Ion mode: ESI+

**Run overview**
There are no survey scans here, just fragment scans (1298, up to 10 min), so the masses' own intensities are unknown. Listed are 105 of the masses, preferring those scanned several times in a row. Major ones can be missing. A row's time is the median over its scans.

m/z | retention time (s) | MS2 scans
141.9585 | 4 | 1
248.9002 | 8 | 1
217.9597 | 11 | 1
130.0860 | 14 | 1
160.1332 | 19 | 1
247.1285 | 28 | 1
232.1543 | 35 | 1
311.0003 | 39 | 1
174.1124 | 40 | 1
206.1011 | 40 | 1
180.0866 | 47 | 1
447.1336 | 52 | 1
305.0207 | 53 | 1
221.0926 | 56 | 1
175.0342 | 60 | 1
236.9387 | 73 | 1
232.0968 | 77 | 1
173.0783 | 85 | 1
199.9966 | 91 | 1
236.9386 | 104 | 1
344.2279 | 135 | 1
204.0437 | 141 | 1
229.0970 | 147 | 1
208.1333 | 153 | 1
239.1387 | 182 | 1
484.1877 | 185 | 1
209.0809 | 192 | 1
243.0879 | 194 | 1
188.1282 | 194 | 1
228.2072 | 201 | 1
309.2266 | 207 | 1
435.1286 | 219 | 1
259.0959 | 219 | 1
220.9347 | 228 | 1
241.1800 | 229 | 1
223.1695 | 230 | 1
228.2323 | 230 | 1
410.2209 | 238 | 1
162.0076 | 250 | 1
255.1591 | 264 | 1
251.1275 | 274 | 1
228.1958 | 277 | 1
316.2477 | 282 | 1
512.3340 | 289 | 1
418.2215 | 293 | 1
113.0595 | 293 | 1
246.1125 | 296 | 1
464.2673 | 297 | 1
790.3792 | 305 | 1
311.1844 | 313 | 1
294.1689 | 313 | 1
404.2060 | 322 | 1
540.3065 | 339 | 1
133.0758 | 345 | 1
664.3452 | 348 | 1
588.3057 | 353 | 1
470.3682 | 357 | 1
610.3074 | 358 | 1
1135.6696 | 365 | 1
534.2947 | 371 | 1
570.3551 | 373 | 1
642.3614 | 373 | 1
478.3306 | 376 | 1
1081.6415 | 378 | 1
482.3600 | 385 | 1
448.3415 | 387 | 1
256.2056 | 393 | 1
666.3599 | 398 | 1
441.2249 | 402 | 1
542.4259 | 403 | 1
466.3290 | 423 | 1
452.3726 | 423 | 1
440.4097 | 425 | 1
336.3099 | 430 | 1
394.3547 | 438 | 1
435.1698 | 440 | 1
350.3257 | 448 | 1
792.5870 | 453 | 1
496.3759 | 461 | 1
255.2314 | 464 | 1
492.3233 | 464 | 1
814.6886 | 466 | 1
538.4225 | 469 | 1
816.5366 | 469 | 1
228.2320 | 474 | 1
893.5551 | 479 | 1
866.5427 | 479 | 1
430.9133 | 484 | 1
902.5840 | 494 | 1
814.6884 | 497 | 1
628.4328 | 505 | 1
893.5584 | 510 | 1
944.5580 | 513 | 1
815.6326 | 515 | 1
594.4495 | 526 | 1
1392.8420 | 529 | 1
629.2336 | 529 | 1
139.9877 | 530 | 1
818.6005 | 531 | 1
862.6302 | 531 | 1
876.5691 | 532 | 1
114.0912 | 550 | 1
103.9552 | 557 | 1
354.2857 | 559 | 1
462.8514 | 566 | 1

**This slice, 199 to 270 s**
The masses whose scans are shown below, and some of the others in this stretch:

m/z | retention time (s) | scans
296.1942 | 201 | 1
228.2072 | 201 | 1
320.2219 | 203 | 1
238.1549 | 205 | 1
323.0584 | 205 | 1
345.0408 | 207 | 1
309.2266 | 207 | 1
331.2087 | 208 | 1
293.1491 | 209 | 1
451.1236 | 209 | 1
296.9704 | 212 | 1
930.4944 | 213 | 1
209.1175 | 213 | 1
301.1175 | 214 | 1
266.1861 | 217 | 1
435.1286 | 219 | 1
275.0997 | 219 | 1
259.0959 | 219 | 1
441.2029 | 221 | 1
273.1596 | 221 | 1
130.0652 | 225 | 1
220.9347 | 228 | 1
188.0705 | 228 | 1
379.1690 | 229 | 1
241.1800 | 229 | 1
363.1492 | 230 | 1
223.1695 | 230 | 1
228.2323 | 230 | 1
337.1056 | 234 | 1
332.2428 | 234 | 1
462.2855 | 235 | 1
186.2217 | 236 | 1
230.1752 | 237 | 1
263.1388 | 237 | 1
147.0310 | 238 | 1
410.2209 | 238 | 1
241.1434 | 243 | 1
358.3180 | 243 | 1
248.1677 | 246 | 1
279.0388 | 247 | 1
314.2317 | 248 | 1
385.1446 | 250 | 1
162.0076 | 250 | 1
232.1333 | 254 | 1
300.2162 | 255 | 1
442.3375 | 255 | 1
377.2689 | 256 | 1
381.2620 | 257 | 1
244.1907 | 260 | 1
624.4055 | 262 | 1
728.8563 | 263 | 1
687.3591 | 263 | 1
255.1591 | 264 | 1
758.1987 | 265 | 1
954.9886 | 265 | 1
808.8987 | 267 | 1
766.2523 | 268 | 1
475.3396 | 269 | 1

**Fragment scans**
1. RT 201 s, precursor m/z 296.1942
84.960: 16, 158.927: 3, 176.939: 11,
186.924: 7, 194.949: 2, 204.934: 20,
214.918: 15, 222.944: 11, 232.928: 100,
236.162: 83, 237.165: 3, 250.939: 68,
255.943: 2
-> Best ion formula, uncertain: C13H27N3NaO3+. Another ion of the same compound would help confirm this. Much of the strong signal is not assigned to this ion.

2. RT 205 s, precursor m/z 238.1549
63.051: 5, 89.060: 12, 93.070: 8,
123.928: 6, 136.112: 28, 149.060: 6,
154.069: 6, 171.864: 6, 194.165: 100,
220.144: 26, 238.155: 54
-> Likely formula C12H19N3O2 ([M+H]+, ion C12H20N3O2+).
Assigned peaks: m/z 93.070 C7H9+ (loss of C5H11N3O2); m/z 136.112 C9H14N+ (loss of C3H6N2O2); m/z 149.060 C9H9O2+ (loss of C3H11N3); m/z 194.165 C11H20N3+ (loss of CO2); m/z 220.144 C12H18N3O+ (loss of H2O); m/z 238.155 precursor

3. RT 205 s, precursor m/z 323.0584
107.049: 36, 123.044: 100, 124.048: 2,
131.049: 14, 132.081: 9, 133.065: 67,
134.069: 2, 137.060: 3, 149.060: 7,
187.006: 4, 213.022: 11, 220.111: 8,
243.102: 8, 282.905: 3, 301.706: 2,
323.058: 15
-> Likely formula C15H14O6S ([M+H]+, ion C15H15O6S+).
Assigned peaks: m/z 107.049 C7H7O+; m/z 123.044 C7H7O2+; m/z 131.049 C9H7O+ (loss of C6H8O5S); m/z 133.065 C9H9O+ (loss of C6H6O5S); m/z 149.060 C9H9O2+ (loss of C6H6O4S); m/z 187.006 C7H7O4S+ (loss of C8H8O2); m/z 213.022 C9H9O4S+ (loss of C6H6O2); m/z 243.102 C15H15O3+ (loss of SO3); m/z 323.058 precursor
Chance of each structure for C15H14O6S [M+H]+: O=S(=O)(O)Oc1ccc(C2COc3cc(O)ccc3C2)cc1 31%; none of these 69%

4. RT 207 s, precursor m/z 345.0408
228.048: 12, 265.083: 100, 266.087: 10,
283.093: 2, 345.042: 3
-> Comes out with scan 3, and the two masses fit one molecule, C15H14O6S, as [M+H]+ there and [M+Na]+ here. That would make the ion C15H14NaO6S+.
Assigned peaks: m/z 265.083 C15H14NaO3+ (loss of SO3); m/z 345.042 precursor

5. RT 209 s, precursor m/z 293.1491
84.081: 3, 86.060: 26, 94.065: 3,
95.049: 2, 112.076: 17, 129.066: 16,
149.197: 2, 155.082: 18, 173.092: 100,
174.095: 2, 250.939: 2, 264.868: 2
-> Formula C15H20N2O4 ([M+H]+), rings plus double bonds: 7. No structure assigned.
Assigned peaks: m/z 86.060 C4H8NO+; m/z 112.076 C6H10NO+ (loss of C9H11NO3); m/z 129.066 C5H9N2O2+ (loss of C10H12O2); m/z 155.082 C7H11N2O2+ (loss of C8H10O2); m/z 173.092 C7H13N2O3+ (loss of C8H8O)

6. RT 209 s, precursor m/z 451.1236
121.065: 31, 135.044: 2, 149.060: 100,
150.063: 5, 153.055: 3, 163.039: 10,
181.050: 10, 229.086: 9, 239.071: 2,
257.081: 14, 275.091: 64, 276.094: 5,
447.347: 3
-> Likely formula C21H22O11 ([M+H]+, ion C21H23O11+). Likely class: Stilbenes.
Assigned peaks: m/z 121.065 C8H9O+; m/z 149.060 C9H9O2+; m/z 163.039 C9H7O3+; m/z 181.050 C9H9O4+; m/z 229.086 C14H13O3+; m/z 257.081 C15H13O4+ (loss of C6H10O7); m/z 275.091 C15H15O5+ (loss of C6H8O6)

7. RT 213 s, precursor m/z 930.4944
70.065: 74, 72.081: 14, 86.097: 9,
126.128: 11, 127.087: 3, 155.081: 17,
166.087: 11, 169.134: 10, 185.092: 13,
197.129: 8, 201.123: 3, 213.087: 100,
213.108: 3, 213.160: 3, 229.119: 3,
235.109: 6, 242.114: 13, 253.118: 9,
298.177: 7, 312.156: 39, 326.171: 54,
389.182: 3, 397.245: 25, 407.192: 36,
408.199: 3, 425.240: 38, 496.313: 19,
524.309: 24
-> Likely formula C44H67N9O13 ([M+H]+, ion C44H68N9O13+).
Assigned peaks: m/z 70.065 C4H8N+; m/z 72.081 C4H10N+; m/z 86.097 C5H12N+; m/z 126.128 C8H16N+; m/z 155.081 C7H11N2O2+; m/z 166.087 C9H12NO2+; m/z 169.134 C9H17N2O+; m/z 185.092 C8H13N2O3+; m/z 197.129 C10H17N2O2+; m/z 213.087 C9H13N2O4+; m/z 235.109 C12H15N2O3+; m/z 253.118 C12H17N2O4+; m/z 326.171 C15H24N3O5+

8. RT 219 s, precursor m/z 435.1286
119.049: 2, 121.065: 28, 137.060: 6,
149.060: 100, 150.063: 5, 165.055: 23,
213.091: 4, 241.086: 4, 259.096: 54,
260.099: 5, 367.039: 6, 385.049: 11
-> Composition C21H23O10+; not identified further.
Assigned peaks: m/z 121.065 C8H9O+; m/z 137.060 C8H9O2+; m/z 149.060 C9H9O2+; m/z 165.055 C9H9O3+; m/z 213.091 C14H13O2+; m/z 241.086 C15H13O3+ (loss of C6H10O7); m/z 259.096 C15H15O4+ (loss of C6H8O6)

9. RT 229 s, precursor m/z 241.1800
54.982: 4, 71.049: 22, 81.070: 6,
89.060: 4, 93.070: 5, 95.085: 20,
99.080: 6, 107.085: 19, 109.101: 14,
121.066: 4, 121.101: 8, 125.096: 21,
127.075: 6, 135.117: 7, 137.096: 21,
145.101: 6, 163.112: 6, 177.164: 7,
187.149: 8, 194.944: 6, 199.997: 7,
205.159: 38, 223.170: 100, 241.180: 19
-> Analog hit: gamma-Decalactone | CCCCCCC1CCC(=O)O1 | [M+H]+ | delta +70.0419 | +C4H6O. (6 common, 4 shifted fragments) That gives C14H24O3 ([M+H]+). The formula is firmer than the structure.
Assigned peaks: m/z 71.049 C4H7O+ (loss of C10H18O2); m/z 81.070 C6H9+ (loss of C8H16O3); m/z 93.070 C7H9+ (loss of C7H16O3); m/z 95.085 C7H11+ (loss of C7H14O3); m/z 107.085 C8H11+ (loss of C6H14O3); m/z 109.101 C8H13+ (loss of C6H12O3); m/z 125.096 C8H13O+ (loss of C6H12O2); m/z 135.117 C10H15+ (loss of C4H10O3); m/z 137.096 C9H13O+ (loss of C5H12O2); m/z 163.112 C11H15O+; m/z 205.159 C14H21O+ (loss of 2 H2O); m/z 223.170 C14H23O2+ (loss of H2O); m/z 241.180 precursor

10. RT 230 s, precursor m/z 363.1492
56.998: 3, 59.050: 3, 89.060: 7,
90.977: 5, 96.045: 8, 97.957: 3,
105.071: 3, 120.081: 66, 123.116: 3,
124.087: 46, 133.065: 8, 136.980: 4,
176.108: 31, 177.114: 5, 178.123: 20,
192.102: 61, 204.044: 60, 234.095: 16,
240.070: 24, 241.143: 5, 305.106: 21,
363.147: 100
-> Likely formula C17H22N4O3S ([M+H]+, ion C17H23N4O3S+). Likely class: Benzene and substituted derivatives.
Assigned peaks: m/z 59.050 C3H7O+; m/z 96.045 C5H6NO+; m/z 105.071 C8H9+; m/z 120.081 C8H10N+; m/z 123.116 C9H15+; m/z 124.087 C6H10N3+; m/z 133.065 C9H9O+; m/z 176.108 C11H14NO+ (loss of C6H9N3O2S); m/z 178.123 C11H16NO+ (loss of C6H7N3O2S); m/z 192.102 C11H14NO2+ (loss of C6H9N3OS); m/z 234.095 C13H16NOS+ (loss of C4H7N3O2); m/z 305.106 C14H17N4O2S+ (loss of C3H6O); m/z 363.147 precursor
Chance of each structure for C17H22N4O3S [M+H]+: CC(=O)CC(C)Nc1ccc(S(=O)(=O)Nc2nc(C)cc(C)n2)cc1 (in silico) 8%; CCC(=O)C(C)Nc1ccc(S(=O)(=O)Nc2nc(C)cc(C)n2)cc1 (in silico) 3%; none of these 89%

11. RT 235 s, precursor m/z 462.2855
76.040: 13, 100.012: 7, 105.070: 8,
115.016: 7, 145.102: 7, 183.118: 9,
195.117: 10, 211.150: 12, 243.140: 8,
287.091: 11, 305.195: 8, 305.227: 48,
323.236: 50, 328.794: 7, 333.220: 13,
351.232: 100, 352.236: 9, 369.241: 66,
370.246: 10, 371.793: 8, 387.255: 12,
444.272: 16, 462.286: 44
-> Likely formula C26H39NO6 ([M+H]+, ion C26H40NO6+). Likely class: Steroids and steroid derivatives.
Assigned peaks: m/z 76.040 C2H6NO2+; m/z 105.070 C8H9+; m/z 145.102 C11H13+; m/z 195.117 C15H15+; m/z 305.195 C15H29O6+ (loss of C11H11N); m/z 305.227 C23H29+; m/z 323.236 C23H31O+ (loss of C3H9NO5); m/z 333.220 C24H29O+; m/z 351.232 C24H31O2+; m/z 369.241 C24H33O3+ (loss of C2H7NO3); m/z 462.286 precursor
Chance of each structure for C26H39NO6 [M+H]+: CC(CCC(=O)NCC(=O)O)C1CCC2C3C(=O)CC4CC(O)CCC4(C)C3CC(=O)C12C (in silico) 19%; none of these 81%

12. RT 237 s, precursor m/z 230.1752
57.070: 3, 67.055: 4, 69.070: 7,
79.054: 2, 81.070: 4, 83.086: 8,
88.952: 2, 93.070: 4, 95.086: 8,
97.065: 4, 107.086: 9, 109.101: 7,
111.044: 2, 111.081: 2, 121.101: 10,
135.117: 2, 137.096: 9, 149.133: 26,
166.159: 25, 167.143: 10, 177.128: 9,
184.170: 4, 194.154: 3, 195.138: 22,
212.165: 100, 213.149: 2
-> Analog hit: a known compound | CCCC(C)CC(CN)CC(=O)O | [M+H]+ | delta +42.0106 | +C2H2O. 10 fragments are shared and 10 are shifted. That gives C12H23NO3 ([M+H]+). The formula is firmer than the structure.
Assigned peaks: m/z 57.070 C4H9+ (loss of C8H15NO3); m/z 67.055 C5H7+ (loss of C7H17NO3); m/z 69.070 C5H9+ (loss of C7H15NO3); m/z 79.054 C6H7+; m/z 81.070 C6H9+ (loss of C6H15NO3); m/z 83.086 C6H11+ (loss of C6H13NO3); m/z 93.070 C7H9+; m/z 95.086 C7H11+ (loss of C5H13NO3); m/z 97.065 C6H9O+ (loss of C6H15NO2); m/z 107.086 C8H11+; m/z 109.101 C8H13+ (loss of C4H11NO3); m/z 111.044 C6H7O2+; m/z 111.081 C7H11O+ (loss of C5H13NO2); m/z 135.117 C10H15+; m/z 137.096 C9H13O+; m/z 167.143 C11H19O+ (loss of CH5NO2); m/z 177.128 C12H17O+ (loss of 2 H2O + NH3); m/z 194.154 C12H20NO+ (loss of 2 H2O); m/z 195.138 C12H19O2+ (loss of H2O + NH3); m/z 212.165 C12H22NO2+ (loss of H2O); m/z 213.149 C12H21O3+ (loss of NH3)

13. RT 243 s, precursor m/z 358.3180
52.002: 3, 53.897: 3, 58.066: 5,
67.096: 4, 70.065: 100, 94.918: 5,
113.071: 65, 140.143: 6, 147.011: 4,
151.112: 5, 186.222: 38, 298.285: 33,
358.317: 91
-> Tentative formulas, best first: C18H40N5O2+, score 0.36. Fragments with one fitting formula: 140.143 C9H18N+, 113.071 C5H9N2O+, 70.065 C4H8N+.

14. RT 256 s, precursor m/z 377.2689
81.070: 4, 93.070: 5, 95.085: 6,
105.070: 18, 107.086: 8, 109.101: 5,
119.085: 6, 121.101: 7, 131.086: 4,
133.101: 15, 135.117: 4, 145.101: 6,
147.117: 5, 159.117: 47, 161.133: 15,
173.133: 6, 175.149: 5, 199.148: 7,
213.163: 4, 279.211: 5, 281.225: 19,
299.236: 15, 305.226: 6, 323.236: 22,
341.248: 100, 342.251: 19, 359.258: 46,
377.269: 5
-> Level 3: related to the [M+H]+ ion of Digitoxigenin, CC12CCC(O)CC1CCC1C2CCC2(C)C(C3=CC(=O)OC3)CCC12O, with +H2 (+2.0157 Da). (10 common, 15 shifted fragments) Likely C23H36O4, observed as [M+H]+. Treat the relationship as a lead only.
Assigned peaks: m/z 81.070 C6H9+; m/z 93.070 C7H9+; m/z 95.085 C7H11+; m/z 105.070 C8H9+; m/z 107.086 C8H11+; m/z 109.101 C8H13+; m/z 119.085 C9H11+; m/z 121.101 C9H13+; m/z 131.086 C10H11+; m/z 133.101 C10H13+; m/z 135.117 C10H15+; m/z 145.101 C11H13+; m/z 147.117 C11H15+; m/z 159.117 C12H15+; m/z 161.133 C12H17+; m/z 173.133 C13H17+; m/z 175.149 C13H19+; m/z 199.148 C15H19+ (loss of C8H18O4); m/z 213.163 C16H21+ (loss of C7H16O4); m/z 279.211 C21H27+; m/z 281.225 C21H29+; m/z 323.236 C23H31O+ (loss of 3 H2O); m/z 341.248 C23H33O2+ (loss of 2 H2O); m/z 359.258 C23H35O3+ (loss of H2O); m/z 377.269 precursor

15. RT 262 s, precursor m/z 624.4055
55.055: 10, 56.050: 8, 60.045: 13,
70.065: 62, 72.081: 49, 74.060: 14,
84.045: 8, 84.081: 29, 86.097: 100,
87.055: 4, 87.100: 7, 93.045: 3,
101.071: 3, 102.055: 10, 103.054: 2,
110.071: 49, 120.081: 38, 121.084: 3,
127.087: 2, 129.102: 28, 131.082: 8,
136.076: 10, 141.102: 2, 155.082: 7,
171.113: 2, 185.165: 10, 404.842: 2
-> Fragments with one fitting formula: 155.082 C7H11N2O2+, 136.076 C8H10NO+, 131.082 C5H11N2O2+, 129.102 C6H13N2O+, 120.081 C8H10N+, 110.071 C5H8N3+, 102.055 C4H8NO2+, 86.097 C5H12N+, 84.081 C5H10N+, 84.045 C4H6NO+, 74.060 C3H8NO+, 72.081 C4H10N+, 70.065 C4H8N+, 60.045 C2H6NO+, 56.050 C3H6N+, 55.055 C4H7+.

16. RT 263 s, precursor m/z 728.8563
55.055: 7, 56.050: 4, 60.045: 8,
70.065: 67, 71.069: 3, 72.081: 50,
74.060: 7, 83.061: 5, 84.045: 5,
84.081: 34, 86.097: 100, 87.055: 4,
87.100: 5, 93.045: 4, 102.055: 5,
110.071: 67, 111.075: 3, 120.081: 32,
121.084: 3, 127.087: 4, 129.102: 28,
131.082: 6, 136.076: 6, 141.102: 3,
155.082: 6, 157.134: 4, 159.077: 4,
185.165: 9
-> Fragments with one fitting formula: 155.082 C7H11N2O2+, 136.076 C8H10NO+, 131.082 C5H11N2O2+, 129.102 C6H13N2O+, 120.081 C8H10N+, 110.071 C5H8N3+, 86.097 C5H12N+, 84.081 C5H10N+, 83.061 C4H7N2+, 74.060 C3H8NO+, 72.081 C4H10N+, 70.065 C4H8N+, 60.045 C2H6NO+, 55.055 C4H7+.

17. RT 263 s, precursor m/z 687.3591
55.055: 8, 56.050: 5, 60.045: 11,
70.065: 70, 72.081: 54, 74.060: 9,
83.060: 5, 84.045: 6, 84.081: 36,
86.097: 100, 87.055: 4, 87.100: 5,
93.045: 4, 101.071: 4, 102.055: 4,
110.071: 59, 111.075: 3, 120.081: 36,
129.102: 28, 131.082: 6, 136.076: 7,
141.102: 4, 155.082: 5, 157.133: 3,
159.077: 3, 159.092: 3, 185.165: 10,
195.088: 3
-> Fragments with one fitting formula: 136.076 C8H10NO+, 131.082 C5H11N2O2+, 129.102 C6H13N2O+, 120.081 C8H10N+, 110.071 C5H8N3+, 86.097 C5H12N+, 84.081 C5H10N+, 84.045 C4H6NO+, 83.060 C4H7N2+, 74.060 C3H8NO+, 72.081 C4H10N+, 70.065 C4H8N+, 60.045 C2H6NO+, 55.055 C4H7+.

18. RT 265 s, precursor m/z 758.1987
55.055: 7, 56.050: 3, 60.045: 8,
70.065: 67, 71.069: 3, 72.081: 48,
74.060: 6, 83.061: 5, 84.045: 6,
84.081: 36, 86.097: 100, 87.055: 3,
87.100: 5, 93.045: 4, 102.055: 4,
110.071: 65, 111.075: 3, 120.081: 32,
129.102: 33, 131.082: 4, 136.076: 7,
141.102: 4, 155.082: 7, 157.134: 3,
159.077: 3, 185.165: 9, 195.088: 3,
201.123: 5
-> Tentative formulas, best first: C20H44N3O25S+, score 0.80. Assuming C20H44N3O25S+: fragment formulas: 201.123 C9H17N2O3+, 185.165 C10H21N2O+, 155.082 C7H11N2O2+, 136.076 C8H10NO+, 131.082 C5H11N2O2+, 129.102 C6H13N2O+, 120.081 C8H10N+, 110.071 C5H8N3+, 102.055 C4H8NO2+, 93.045 C5H5N2+, 86.097 C5H12N+, 84.081 C5H10N+, 84.045 C4H6NO+, 83.061 C4H7N2+, 74.060 C3H8NO+, 72.081 C4H10N+, 70.065 C4H8N+, 60.045 C2H6NO+, 55.055 C4H7+.

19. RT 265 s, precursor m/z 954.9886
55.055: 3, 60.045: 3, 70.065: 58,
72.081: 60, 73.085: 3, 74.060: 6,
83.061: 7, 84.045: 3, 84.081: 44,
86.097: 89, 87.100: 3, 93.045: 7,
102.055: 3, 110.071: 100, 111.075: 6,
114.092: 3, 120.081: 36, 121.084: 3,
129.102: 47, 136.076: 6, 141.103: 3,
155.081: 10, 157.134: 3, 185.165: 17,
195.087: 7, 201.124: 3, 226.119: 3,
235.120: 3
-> Fragments with one fitting formula: 136.076 C8H10NO+, 129.102 C6H13N2O+, 120.081 C8H10N+, 110.071 C5H8N3+, 93.045 C5H5N2+, 86.097 C5H12N+, 84.081 C5H10N+, 83.061 C4H7N2+, 74.060 C3H8NO+, 72.081 C4H10N+, 70.065 C4H8N+.

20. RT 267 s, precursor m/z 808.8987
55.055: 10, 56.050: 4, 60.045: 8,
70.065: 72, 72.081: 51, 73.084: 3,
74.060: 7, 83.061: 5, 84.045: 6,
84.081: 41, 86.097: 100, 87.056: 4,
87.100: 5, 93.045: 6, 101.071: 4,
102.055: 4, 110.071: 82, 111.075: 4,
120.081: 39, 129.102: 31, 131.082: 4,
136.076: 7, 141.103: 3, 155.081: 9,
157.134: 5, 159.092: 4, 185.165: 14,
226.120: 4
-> Fragments with one fitting formula: 155.081 C7H11N2O2+, 136.076 C8H10NO+, 129.102 C6H13N2O+, 120.081 C8H10N+, 110.071 C5H8N3+, 93.045 C5H5N2+, 86.097 C5H12N+, 84.081 C5H10N+, 84.045 C4H6NO+, 74.060 C3H8NO+, 72.081 C4H10N+, 70.065 C4H8N+, 60.045 C2H6NO+, 55.055 C4H7+.

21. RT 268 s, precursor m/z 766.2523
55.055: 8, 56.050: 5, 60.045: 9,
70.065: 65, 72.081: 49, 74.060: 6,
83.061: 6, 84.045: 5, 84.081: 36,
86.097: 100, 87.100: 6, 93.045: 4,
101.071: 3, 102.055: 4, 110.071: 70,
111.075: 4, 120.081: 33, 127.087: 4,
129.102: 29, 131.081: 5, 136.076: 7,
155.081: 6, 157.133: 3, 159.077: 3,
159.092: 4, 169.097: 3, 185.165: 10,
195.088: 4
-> Fragments with one fitting formula: 155.081 C7H11N2O2+, 136.076 C8H10NO+, 129.102 C6H13N2O+, 120.081 C8H10N+, 110.071 C5H8N3+, 86.097 C5H12N+, 84.081 C5H10N+, 84.045 C4H6NO+, 83.061 C4H7N2+, 74.060 C3H8NO+, 72.081 C4H10N+, 70.065 C4H8N+, 60.045 C2H6NO+, 55.055 C4H7+.

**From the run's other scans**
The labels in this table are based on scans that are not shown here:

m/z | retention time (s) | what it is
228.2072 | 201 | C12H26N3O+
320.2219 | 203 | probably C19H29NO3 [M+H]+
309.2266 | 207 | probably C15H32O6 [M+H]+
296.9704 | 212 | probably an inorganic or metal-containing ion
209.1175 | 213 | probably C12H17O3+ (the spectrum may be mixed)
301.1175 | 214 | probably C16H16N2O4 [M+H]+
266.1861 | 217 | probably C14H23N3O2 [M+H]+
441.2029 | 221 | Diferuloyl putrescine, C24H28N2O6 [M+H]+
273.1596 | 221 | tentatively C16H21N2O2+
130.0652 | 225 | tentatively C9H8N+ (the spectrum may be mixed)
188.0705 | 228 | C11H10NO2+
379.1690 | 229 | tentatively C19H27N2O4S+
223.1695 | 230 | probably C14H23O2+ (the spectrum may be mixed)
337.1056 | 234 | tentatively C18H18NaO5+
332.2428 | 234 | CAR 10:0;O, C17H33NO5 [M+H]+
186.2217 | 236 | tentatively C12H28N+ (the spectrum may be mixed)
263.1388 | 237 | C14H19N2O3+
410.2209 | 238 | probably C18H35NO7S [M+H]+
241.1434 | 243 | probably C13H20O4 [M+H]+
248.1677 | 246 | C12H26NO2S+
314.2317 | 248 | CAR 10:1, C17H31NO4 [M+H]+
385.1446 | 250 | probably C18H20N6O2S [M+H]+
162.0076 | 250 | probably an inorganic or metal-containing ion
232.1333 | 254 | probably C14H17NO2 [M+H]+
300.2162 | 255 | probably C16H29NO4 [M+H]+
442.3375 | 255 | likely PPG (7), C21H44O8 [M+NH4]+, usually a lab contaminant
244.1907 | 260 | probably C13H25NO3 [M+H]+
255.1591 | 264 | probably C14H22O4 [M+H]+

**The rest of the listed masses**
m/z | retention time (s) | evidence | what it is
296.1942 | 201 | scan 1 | tentatively C13H27N3NaO3+ (the spectrum may be mixed)
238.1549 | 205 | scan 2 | probably C12H19N3O2 [M+H]+
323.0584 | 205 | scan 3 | probably C15H14O6S [M+H]+
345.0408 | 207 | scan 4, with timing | probably [M+Na]+ of the molecule that gives 323.0584 (C15H14O6S)
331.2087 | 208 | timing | probably [M+Na]+ of the molecule that gives 309.2266 (C15H32O6)
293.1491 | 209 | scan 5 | probably C15H20N2O4 [M+H]+
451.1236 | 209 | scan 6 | probably C21H22O11 [M+H]+
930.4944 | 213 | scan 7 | probably C44H67N9O13 [M+H]+
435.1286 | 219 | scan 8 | C21H23O10+
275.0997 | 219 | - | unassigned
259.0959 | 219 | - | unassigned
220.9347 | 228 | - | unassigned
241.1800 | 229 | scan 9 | probably C14H24O3 [M+H]+
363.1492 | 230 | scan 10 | probably C17H22N4O3S [M+H]+
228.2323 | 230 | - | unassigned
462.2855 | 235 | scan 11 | probably C26H39NO6 [M+H]+
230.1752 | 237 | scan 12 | probably C12H23NO3 [M+H]+
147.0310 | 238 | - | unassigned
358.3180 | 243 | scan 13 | unassigned
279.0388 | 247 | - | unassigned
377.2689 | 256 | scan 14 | probably C23H36O4 [M+H]+
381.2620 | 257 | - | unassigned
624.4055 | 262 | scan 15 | unassigned
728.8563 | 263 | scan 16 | unassigned
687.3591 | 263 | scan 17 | unassigned
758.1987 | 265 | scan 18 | unassigned
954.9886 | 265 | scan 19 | unassigned
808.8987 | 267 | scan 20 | unassigned
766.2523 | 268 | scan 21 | unassigned
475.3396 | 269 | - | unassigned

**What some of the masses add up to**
- At 205 s, 2 masses probably come from one molecule, C15H14O6S: 323.0584 [M+H]+ and 345.0408 [M+Na]+.
- At 207 s, 2 masses probably come from one molecule, C15H32O6: 309.2266 [M+H]+ and 331.2087 [M+Na]+.